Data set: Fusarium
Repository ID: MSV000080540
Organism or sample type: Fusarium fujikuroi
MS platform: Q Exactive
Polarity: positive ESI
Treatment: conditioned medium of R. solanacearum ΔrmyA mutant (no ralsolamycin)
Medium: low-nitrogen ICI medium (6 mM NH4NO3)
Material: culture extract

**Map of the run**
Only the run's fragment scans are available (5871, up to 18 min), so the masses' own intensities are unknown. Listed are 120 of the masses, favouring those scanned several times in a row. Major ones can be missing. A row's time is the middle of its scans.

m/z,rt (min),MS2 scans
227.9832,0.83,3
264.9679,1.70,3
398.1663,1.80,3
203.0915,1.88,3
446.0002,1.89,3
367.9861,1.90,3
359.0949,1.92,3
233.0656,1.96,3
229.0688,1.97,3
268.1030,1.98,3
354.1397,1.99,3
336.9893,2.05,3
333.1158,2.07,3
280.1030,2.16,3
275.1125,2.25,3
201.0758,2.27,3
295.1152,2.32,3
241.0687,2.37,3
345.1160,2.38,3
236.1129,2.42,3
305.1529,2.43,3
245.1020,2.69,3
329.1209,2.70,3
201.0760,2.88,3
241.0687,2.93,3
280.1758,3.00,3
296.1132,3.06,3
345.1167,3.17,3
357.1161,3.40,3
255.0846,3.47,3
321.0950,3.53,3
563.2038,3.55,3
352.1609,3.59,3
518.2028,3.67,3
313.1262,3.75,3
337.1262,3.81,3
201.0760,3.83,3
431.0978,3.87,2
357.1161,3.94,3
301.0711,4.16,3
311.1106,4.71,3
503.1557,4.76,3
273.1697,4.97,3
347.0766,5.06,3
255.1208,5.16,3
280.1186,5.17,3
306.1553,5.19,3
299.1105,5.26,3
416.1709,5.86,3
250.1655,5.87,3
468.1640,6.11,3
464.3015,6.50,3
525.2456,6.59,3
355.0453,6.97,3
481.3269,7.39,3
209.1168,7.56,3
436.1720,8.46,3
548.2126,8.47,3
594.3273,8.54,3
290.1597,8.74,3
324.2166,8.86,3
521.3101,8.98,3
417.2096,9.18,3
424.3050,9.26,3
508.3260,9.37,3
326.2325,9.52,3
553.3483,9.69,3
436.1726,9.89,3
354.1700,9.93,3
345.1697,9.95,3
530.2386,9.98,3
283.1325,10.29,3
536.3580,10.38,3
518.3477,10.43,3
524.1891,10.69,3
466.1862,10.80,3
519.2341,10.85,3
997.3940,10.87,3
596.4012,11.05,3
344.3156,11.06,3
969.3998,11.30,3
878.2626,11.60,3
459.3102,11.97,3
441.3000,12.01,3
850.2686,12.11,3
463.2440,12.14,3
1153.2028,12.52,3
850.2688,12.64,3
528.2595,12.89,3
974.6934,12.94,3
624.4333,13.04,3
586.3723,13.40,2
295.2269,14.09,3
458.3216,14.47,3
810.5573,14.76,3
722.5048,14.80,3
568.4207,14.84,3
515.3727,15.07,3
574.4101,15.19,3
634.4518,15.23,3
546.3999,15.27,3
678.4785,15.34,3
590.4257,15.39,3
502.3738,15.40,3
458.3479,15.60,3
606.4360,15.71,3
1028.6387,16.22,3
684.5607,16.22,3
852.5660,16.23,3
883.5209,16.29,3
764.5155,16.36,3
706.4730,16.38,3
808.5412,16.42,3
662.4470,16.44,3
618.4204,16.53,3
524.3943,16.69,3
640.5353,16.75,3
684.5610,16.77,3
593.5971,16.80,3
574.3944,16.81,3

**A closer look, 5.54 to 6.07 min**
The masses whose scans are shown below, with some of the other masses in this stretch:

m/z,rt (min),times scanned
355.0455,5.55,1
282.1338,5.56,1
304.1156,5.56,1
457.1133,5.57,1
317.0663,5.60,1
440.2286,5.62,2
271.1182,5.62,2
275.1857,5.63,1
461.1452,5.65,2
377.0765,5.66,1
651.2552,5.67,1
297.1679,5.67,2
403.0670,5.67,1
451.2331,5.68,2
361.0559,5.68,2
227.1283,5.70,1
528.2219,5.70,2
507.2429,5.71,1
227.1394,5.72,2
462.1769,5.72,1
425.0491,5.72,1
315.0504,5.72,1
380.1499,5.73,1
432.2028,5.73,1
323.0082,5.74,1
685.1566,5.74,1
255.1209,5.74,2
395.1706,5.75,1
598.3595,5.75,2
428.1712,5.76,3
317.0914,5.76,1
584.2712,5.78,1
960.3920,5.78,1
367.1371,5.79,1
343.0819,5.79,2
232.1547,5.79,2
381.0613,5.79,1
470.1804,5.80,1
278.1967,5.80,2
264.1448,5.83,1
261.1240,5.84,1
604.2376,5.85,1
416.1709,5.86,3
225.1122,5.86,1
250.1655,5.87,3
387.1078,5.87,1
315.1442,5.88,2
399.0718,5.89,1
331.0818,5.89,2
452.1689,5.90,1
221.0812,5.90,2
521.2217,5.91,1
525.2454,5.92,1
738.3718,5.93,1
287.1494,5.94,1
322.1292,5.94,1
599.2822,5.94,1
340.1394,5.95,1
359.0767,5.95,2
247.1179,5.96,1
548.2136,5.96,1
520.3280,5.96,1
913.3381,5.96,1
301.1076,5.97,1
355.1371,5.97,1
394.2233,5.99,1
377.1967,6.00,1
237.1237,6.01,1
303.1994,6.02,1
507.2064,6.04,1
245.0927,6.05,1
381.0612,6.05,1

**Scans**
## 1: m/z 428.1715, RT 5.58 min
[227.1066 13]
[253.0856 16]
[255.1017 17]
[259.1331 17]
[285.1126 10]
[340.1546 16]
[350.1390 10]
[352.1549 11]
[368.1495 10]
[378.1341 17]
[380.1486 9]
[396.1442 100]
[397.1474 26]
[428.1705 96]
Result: Reads as metal adduct ion.

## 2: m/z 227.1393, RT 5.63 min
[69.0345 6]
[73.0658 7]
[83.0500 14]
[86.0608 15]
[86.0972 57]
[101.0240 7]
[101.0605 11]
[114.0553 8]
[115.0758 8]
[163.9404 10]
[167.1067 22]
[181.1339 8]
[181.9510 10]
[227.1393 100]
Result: Ion formula C11H19N2O3+; adduct and structure open. Class: Carboxylic acids and derivatives.
Peak assignments: 69.0345 = C4H5O+; 73.0658 = C4H9O+; 83.0500 = C5H7O+; 86.0608 = C4H8NO+; 86.0972 = C5H12N+; 101.0240 = C4H5O3+; 101.0605 = C5H9O2+; 114.0553 = C5H8NO2+; 115.0758 = C6H11O2+; 167.1067 = C10H15O2+; 181.1339 = C10H17N2O+; 227.1393 = C11H19N2O3+ precursor

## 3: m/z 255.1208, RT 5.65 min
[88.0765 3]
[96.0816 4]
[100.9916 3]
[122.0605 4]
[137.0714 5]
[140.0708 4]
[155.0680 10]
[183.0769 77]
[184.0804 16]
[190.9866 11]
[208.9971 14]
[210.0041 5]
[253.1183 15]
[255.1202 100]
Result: Ion formula probably C11H20NaO5+. Another ion of the same compound would help confirm this.

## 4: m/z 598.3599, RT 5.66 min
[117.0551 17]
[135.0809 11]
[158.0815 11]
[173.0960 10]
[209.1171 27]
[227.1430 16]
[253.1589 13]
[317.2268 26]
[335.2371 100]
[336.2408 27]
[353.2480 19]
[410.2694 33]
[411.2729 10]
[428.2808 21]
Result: Fragments with one fitting formula: 135.0809 C9H11O+, 117.0551 C5H9O3+.

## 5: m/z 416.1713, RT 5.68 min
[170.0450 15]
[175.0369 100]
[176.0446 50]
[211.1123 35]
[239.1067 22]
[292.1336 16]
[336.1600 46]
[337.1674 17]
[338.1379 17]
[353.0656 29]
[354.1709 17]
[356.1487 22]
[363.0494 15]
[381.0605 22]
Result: Reads as calcium adduct ion (CaC17H29N4O4Na+).

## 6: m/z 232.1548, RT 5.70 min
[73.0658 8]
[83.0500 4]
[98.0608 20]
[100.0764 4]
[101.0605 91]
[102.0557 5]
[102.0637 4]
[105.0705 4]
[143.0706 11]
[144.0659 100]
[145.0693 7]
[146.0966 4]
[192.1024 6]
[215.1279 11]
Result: Ion formula C11H22NO4+; adduct and structure open.
Peak assignments: 73.0658 = C4H9O+; 98.0608 = C5H8NO+; 100.0764 = C5H10NO+; 101.0605 = C5H9O2+; 102.0557 = C4H8NO2+; 143.0706 = C7H11O3+; 144.0659 = C6H10NO3+; 146.0966 = C10H12N+; 215.1279 = C11H19O4+

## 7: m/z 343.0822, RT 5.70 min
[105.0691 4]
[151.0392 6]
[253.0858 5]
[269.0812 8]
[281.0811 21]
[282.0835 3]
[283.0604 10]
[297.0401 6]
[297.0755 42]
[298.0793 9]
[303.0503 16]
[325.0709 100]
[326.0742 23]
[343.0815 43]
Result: Ion formula probably C18H15O7+. This scan alone may not settle the call.
Peak assignments: 151.0392 = C8H7O3+; 253.0858 = C16H13O3+; 269.0812 = C16H13O4+; 281.0811 = C17H13O4+; 283.0604 = C16H11O5+; 297.0401 = C16H9O6+; 297.0755 = C17H13O5+; 303.0503 = C15H11O7+; 325.0709 = C18H13O6+; 343.0815 = C18H15O7+ precursor

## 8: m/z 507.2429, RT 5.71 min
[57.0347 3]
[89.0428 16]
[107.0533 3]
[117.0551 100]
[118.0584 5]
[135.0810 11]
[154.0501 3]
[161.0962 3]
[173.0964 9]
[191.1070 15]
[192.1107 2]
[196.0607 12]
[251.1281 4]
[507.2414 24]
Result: Ion formula probably C27H39O7S+.
Peak assignments: 89.0428 = C4H9S+; 117.0551 = C5H9O3+; 135.0810 = C9H11O+; 173.0964 = C12H13O+; 191.1070 = C12H15O2+; 251.1281 = C14H19O4+; 507.2414 = C27H39O7S+ precursor
Possible structures for C27H38O7S [M+H]+ (probability): 0.15 CSCCCOCC(O)COc1ccc(C(C)(C)c2ccc(OCC(O)COC(C)=O)cc2)cc1 (in silico); 0.85 other

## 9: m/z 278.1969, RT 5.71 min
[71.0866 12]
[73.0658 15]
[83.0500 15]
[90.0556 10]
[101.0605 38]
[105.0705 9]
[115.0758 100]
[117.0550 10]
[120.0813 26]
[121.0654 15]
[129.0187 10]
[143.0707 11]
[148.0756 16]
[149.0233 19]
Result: Ranked ion formulas (unconfirmed): C13H28NO5+, score 0.46. Fragments with one fitting formula: 117.0550 C5H9O3+, 115.0758 C6H11O2+, 101.0605 C5H9O2+, 90.0556 C3H8NO2+, 73.0658 C4H9O+.

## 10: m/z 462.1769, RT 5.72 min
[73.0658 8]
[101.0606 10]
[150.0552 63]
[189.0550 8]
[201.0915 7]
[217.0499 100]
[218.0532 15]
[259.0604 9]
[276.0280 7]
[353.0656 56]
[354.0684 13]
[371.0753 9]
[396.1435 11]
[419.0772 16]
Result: Fragments with one fitting formula: 101.0606 C5H9O2+, 73.0658 C4H9O+.

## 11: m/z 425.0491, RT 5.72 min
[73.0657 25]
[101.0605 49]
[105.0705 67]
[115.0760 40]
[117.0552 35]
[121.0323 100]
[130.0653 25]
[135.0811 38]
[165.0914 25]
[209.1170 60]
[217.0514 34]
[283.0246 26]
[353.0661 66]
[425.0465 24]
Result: Fragments with one fitting formula: 135.0811 C9H11O+, 130.0653 C9H8N+, 117.0552 C5H9O3+, 115.0760 C6H11O2+, 105.0705 C8H9+, 101.0605 C5H9O2+, 73.0657 C4H9O+. Possible markers: 130.0653 (indole methylene).

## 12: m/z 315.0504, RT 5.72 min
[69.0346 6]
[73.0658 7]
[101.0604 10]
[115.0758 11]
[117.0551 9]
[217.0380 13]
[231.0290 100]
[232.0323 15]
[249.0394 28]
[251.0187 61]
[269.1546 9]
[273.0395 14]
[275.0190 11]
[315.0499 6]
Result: Likely formula C16H10O7 ([M+H]+, ion C16H11O7+).
Peak assignments: 69.0346 = C4H5O+; 231.0290 = C12H7O5+; 249.0394 = C12H9O6+; 251.0187 = C11H7O7+; 273.0395 = C14H9O6+; 275.0190 = C13H7O7+; 315.0499 = C16H11O7+ precursor
Possible structures (probability): 0.06 Cc1c2c(cc(O)c1-c1cc(O)cc(=O)o1)C(=O)C(=O)C=C2O as [M+H]+; 0.05 (4,6-diacetyloxy-5,8-dioxonaphthalen-1-yl) acetate, CC(=O)OC1=CC(=O)c2c(OC(C)=O)ccc(OC(C)=O)c2C1=O as [M+H-H2O]+; 0.04 4-hydroxy-3-(3-oxobutanoyl)pyrano[3,2-c]chromene-2,5-dione, CC(=O)CC(=O)c1c(O)c2c(=O)oc3ccccc3c2oc1=O as [M+H]+; 0.85 other

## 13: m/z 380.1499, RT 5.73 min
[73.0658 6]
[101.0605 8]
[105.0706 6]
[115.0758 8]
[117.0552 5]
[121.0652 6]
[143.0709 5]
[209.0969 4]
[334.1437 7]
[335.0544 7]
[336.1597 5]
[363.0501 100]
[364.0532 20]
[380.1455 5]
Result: Ion formula probably C22H22NO5+. Another ion of the same compound would help confirm this. Much of the strong signal is not assigned to this ion.

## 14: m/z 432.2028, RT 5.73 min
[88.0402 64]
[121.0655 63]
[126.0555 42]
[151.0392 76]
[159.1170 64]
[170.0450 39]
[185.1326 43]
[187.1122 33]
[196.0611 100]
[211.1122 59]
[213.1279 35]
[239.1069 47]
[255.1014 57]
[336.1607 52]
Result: Reads as calcium adduct ion (CaC17H34N3O7+).

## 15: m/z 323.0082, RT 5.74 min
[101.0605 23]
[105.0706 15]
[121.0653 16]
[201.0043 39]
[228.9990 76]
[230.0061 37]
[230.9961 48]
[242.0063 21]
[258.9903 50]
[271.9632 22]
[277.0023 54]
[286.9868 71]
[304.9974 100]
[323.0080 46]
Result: Ranked ion formulas (unconfirmed): C7H13N2NaO7PS+, score 0.16. Fragments with one fitting formula: 121.0653 C8H9O+, 105.0706 C8H9+, 101.0605 C5H9O2+.

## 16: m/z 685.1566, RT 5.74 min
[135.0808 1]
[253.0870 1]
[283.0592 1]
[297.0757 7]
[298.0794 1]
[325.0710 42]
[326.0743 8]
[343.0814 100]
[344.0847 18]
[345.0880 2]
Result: The ion at 343.0814 would be the monomer if this is a proton-bound dimer. Ranked ion formulas (unconfirmed): C24H33N2O21+, score 0.27.

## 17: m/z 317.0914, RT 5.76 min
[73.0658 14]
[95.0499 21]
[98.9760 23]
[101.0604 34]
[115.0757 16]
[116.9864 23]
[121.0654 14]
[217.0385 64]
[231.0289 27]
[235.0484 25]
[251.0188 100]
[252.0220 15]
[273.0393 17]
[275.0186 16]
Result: Fragments with one fitting formula: 121.0654 C8H9O+, 115.0757 C6H11O2+, 101.0604 C5H9O2+, 95.0499 C6H7O+, 73.0658 C4H9O+.

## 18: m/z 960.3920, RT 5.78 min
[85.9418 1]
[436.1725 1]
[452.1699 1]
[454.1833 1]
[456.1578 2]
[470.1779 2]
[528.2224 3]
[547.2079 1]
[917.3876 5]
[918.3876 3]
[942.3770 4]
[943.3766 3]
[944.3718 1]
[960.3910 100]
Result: Losses from the precursor: C2H2O to 918.3876, HNCO to 917.3876.

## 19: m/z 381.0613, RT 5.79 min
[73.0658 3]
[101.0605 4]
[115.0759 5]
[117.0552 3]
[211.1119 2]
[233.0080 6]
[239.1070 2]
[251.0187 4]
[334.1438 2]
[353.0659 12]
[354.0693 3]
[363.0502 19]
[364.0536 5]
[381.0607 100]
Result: Ranked ion formulas (unconfirmed): C20H13O8+, score 0.84. If C20H13O8+: fragments: 363.0502 C20H11O7+, 353.0659 C19H13O7+, 251.0187 C11H7O7+.

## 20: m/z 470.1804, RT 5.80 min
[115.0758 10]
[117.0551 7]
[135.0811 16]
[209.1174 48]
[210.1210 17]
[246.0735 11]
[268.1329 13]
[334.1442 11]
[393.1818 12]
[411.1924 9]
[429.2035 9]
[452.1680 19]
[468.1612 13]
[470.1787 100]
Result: Fragments with one fitting formula: 135.0811 C9H11O+, 117.0551 C5H9O3+, 115.0758 C6H11O2+.

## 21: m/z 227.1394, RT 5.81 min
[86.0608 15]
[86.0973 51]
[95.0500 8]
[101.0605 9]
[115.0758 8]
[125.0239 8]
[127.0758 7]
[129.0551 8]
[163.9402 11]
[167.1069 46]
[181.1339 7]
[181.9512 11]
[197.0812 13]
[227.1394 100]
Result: Ion formula probably C11H19N2O3+.
Peak assignments: 86.0608 = C4H8NO+; 86.0973 = C5H12N+; 95.0500 = C6H7O+; 101.0605 = C5H9O2+; 115.0758 = C6H11O2+; 125.0239 = C6H5O3+; 127.0758 = C7H11O2+; 129.0551 = C6H9O3+; 167.1069 = C10H15O2+; 181.1339 = C10H17N2O+; 227.1394 = C11H19N2O3+ precursor

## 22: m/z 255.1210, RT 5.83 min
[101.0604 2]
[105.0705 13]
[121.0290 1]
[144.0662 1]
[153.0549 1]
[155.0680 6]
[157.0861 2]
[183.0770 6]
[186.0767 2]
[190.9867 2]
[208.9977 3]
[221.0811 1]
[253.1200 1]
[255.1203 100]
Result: Fragments with one fitting formula: 105.0705 C8H9+, 101.0604 C5H9O2+.

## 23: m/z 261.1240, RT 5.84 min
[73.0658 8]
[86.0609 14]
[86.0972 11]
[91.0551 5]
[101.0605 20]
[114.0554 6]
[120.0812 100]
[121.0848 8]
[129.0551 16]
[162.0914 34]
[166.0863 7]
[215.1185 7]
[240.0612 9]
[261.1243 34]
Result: Likely formula C14H16N2O3 ([M+H]+, ion C14H17N2O3+).
Peak assignments: 73.0658 = C4H9O+; 86.0609 = C4H8NO+; 86.0972 = C5H12N+; 91.0551 = C7H7+; 101.0605 = C5H9O2+; 114.0554 = C5H8NO2+; 120.0812 = C8H10N+; 129.0551 = C6H9O3+; 162.0914 = C10H12NO+; 166.0863 = C9H12NO2+; 215.1185 = C13H15N2O+; 261.1243 = C14H17N2O3+ precursor
Possible structures for C14H16N2O3 [M+H]+ (probability): 0.27 cyclo(Phe-4-Hyp), O=C1C(Cc2ccccc2)N=C(O)C2CC(O)CN12; 0.24 cyclo(-L-Phe-D-6-Hyp), O=C1C(Cc2ccccc2)N=C(O)C2(O)CCCN12; 0.07 3S-hydroxylcyclo(S-Pro-S-Phe), O=C1NC(Cc2ccccc2)C(=O)N2C(O)CCC12; 0.42 other

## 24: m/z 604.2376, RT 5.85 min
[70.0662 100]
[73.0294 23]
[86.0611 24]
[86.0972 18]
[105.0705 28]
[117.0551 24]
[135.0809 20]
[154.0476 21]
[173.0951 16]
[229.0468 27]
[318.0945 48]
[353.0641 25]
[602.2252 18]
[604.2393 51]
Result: Fragments with one fitting formula: 135.0809 C9H11O+, 117.0551 C5H9O3+, 105.0705 C8H9+, 86.0972 C5H12N+, 86.0611 C4H8NO+, 73.0294 C3H5O2+. Possible markers: 86.0972 (leucine or isoleucine immonium).

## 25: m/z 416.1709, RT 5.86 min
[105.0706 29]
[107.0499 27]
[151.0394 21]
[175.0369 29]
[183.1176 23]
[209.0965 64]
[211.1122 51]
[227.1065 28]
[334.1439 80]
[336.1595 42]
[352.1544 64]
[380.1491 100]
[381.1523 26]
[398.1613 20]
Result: Likely formula C22H25NO7 ([M+H]+, ion C22H26NO7+).
Peak assignments: 105.0706 = C8H9+; 107.0499 = C7H7O+; 151.0394 = C8H7O3+; 183.1176 = C14H15+; 209.0965 = C15H13O+; 211.1122 = C15H15O+; 227.1065 = C15H15O2+; 334.1439 = C21H20NO3+; 336.1595 = C21H22NO3+; 352.1544 = C21H22NO4+; 380.1491 = C22H22NO5+; 398.1613 = C22H24NO6+

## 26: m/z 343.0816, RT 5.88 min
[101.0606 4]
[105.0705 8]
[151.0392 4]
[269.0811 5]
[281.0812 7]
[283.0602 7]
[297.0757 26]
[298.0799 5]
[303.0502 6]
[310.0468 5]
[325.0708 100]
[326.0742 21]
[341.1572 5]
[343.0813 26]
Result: Level 4: C18H14O7 | [M+H]+.
Peak assignments: 105.0705 = C8H9+; 151.0392 = C8H7O3+; 269.0811 = C16H13O4+; 281.0812 = C17H13O4+; 283.0602 = C16H11O5+; 297.0757 = C17H13O5+; 303.0502 = C15H11O7+; 325.0708 = C18H13O6+; 343.0813 = C18H15O7+ precursor

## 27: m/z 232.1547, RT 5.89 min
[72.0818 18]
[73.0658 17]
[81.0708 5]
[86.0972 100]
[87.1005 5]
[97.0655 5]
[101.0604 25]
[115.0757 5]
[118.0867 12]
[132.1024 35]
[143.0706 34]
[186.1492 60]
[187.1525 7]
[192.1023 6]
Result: Ion formula C11H22NO4+; adduct and structure open. Class: Carboxylic acids and derivatives.
Peak assignments: 72.0818 = C4H10N+; 73.0658 = C4H9O+; 81.0708 = C6H9+; 86.0972 = C5H12N+; 97.0655 = C6H9O+; 101.0604 = C5H9O2+; 115.0757 = C6H11O2+; 118.0867 = C5H12NO2+; 132.1024 = C6H14NO2+; 143.0706 = C7H11O3+; 186.1492 = C10H20NO2+

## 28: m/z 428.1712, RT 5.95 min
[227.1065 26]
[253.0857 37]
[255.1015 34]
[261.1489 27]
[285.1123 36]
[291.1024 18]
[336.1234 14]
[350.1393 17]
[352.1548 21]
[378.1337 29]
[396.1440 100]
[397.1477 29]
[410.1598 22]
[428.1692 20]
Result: Ion formula probably C23H26NO7+. Another ion of the same compound would help confirm this.
Peak assignments: 227.1065 = C15H15O2+; 253.0857 = C16H13O3+; 255.1015 = C16H15O3+; 261.1489 = C16H21O3+; 285.1123 = C17H17O4+; 291.1024 = C19H15O3+; 336.1234 = C20H18NO4+; 350.1393 = C21H20NO4+; 352.1548 = C21H22NO4+; 378.1337 = C22H20NO5+; 396.1440 = C22H22NO6+; 410.1598 = C23H24NO6+; 428.1692 = C23H26NO7+ precursor

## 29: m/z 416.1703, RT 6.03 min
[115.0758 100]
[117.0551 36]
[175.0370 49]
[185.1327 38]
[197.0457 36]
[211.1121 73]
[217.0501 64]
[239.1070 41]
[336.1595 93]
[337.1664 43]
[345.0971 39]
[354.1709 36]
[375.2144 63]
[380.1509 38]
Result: Reads as calcium adduct ion (CaC17H29N4O4Na+).

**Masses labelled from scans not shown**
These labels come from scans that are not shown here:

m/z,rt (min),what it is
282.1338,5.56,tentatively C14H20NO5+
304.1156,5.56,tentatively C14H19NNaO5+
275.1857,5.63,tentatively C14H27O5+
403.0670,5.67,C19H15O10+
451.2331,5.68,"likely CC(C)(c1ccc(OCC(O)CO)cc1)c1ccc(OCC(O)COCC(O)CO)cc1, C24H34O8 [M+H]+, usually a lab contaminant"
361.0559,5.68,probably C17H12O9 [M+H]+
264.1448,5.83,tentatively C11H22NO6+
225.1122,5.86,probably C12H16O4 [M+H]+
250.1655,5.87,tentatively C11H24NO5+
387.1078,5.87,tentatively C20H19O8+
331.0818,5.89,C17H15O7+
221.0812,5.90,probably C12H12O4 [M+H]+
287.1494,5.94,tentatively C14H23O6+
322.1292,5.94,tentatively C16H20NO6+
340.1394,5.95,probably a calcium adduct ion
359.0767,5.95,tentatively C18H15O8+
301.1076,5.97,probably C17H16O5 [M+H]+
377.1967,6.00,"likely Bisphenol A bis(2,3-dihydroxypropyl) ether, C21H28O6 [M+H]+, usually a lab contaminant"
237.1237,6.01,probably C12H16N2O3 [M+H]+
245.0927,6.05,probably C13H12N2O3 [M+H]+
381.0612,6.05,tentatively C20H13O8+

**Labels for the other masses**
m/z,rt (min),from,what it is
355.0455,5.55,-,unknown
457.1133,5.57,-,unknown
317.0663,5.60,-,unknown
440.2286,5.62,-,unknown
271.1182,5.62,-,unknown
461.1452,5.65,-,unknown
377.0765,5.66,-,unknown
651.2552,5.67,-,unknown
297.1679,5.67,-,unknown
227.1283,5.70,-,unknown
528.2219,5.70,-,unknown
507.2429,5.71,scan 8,tentatively C27H39O7S+
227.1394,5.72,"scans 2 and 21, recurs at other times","C11H19N2O3+ (perhaps background, or a peak's tail)"
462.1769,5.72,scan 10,unknown
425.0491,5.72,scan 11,unknown
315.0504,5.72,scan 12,probably C16H10O7 [M+H]+
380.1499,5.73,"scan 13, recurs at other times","tentatively C22H22NO5+ (the spectrum may be mixed) (perhaps background, or a peak's tail)"
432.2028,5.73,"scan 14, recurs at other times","probably a calcium adduct ion (perhaps background, or a peak's tail)"
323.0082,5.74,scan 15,unknown
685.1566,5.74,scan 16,unknown
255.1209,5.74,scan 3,tentatively C11H20NaO5+
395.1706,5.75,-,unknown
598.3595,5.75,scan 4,unknown
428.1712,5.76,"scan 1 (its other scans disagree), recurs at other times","probably a metal adduct ion (perhaps background, or a peak's tail)"
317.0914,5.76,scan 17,unknown
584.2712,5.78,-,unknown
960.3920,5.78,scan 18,unknown
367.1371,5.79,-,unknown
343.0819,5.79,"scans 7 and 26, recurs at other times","probably C18H14O7 [M+H]+ (perhaps background, or a peak's tail)"
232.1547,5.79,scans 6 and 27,C11H22NO4+
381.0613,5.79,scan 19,unknown
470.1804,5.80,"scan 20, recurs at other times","unknown (perhaps background, or a peak's tail)"
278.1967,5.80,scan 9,unknown
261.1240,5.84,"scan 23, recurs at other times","probably C14H16N2O3 [M+H]+ (perhaps background, or a peak's tail)"
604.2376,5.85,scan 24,unknown
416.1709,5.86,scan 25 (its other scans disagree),probably C22H25NO7 [M+H]+
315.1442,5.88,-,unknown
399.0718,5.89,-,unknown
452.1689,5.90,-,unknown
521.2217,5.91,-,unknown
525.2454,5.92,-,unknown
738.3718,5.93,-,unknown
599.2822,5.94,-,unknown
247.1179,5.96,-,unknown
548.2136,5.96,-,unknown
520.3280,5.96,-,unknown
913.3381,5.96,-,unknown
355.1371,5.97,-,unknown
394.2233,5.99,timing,"probably [M+NH4]+ of the molecule that gives 377.1967 (likely Bisphenol A bis(2,3-dihydroxypropyl) ether), usually a lab contaminant"
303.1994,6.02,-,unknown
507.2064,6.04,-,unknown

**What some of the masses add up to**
- At 6.00 min, 2 masses probably come from one molecule, likely Bisphenol A bis(2,3-dihydroxypropyl) ether (C21H28O6), usually a lab contaminant: 377.1967 [M+H]+ and 394.2233 [M+NH4]+.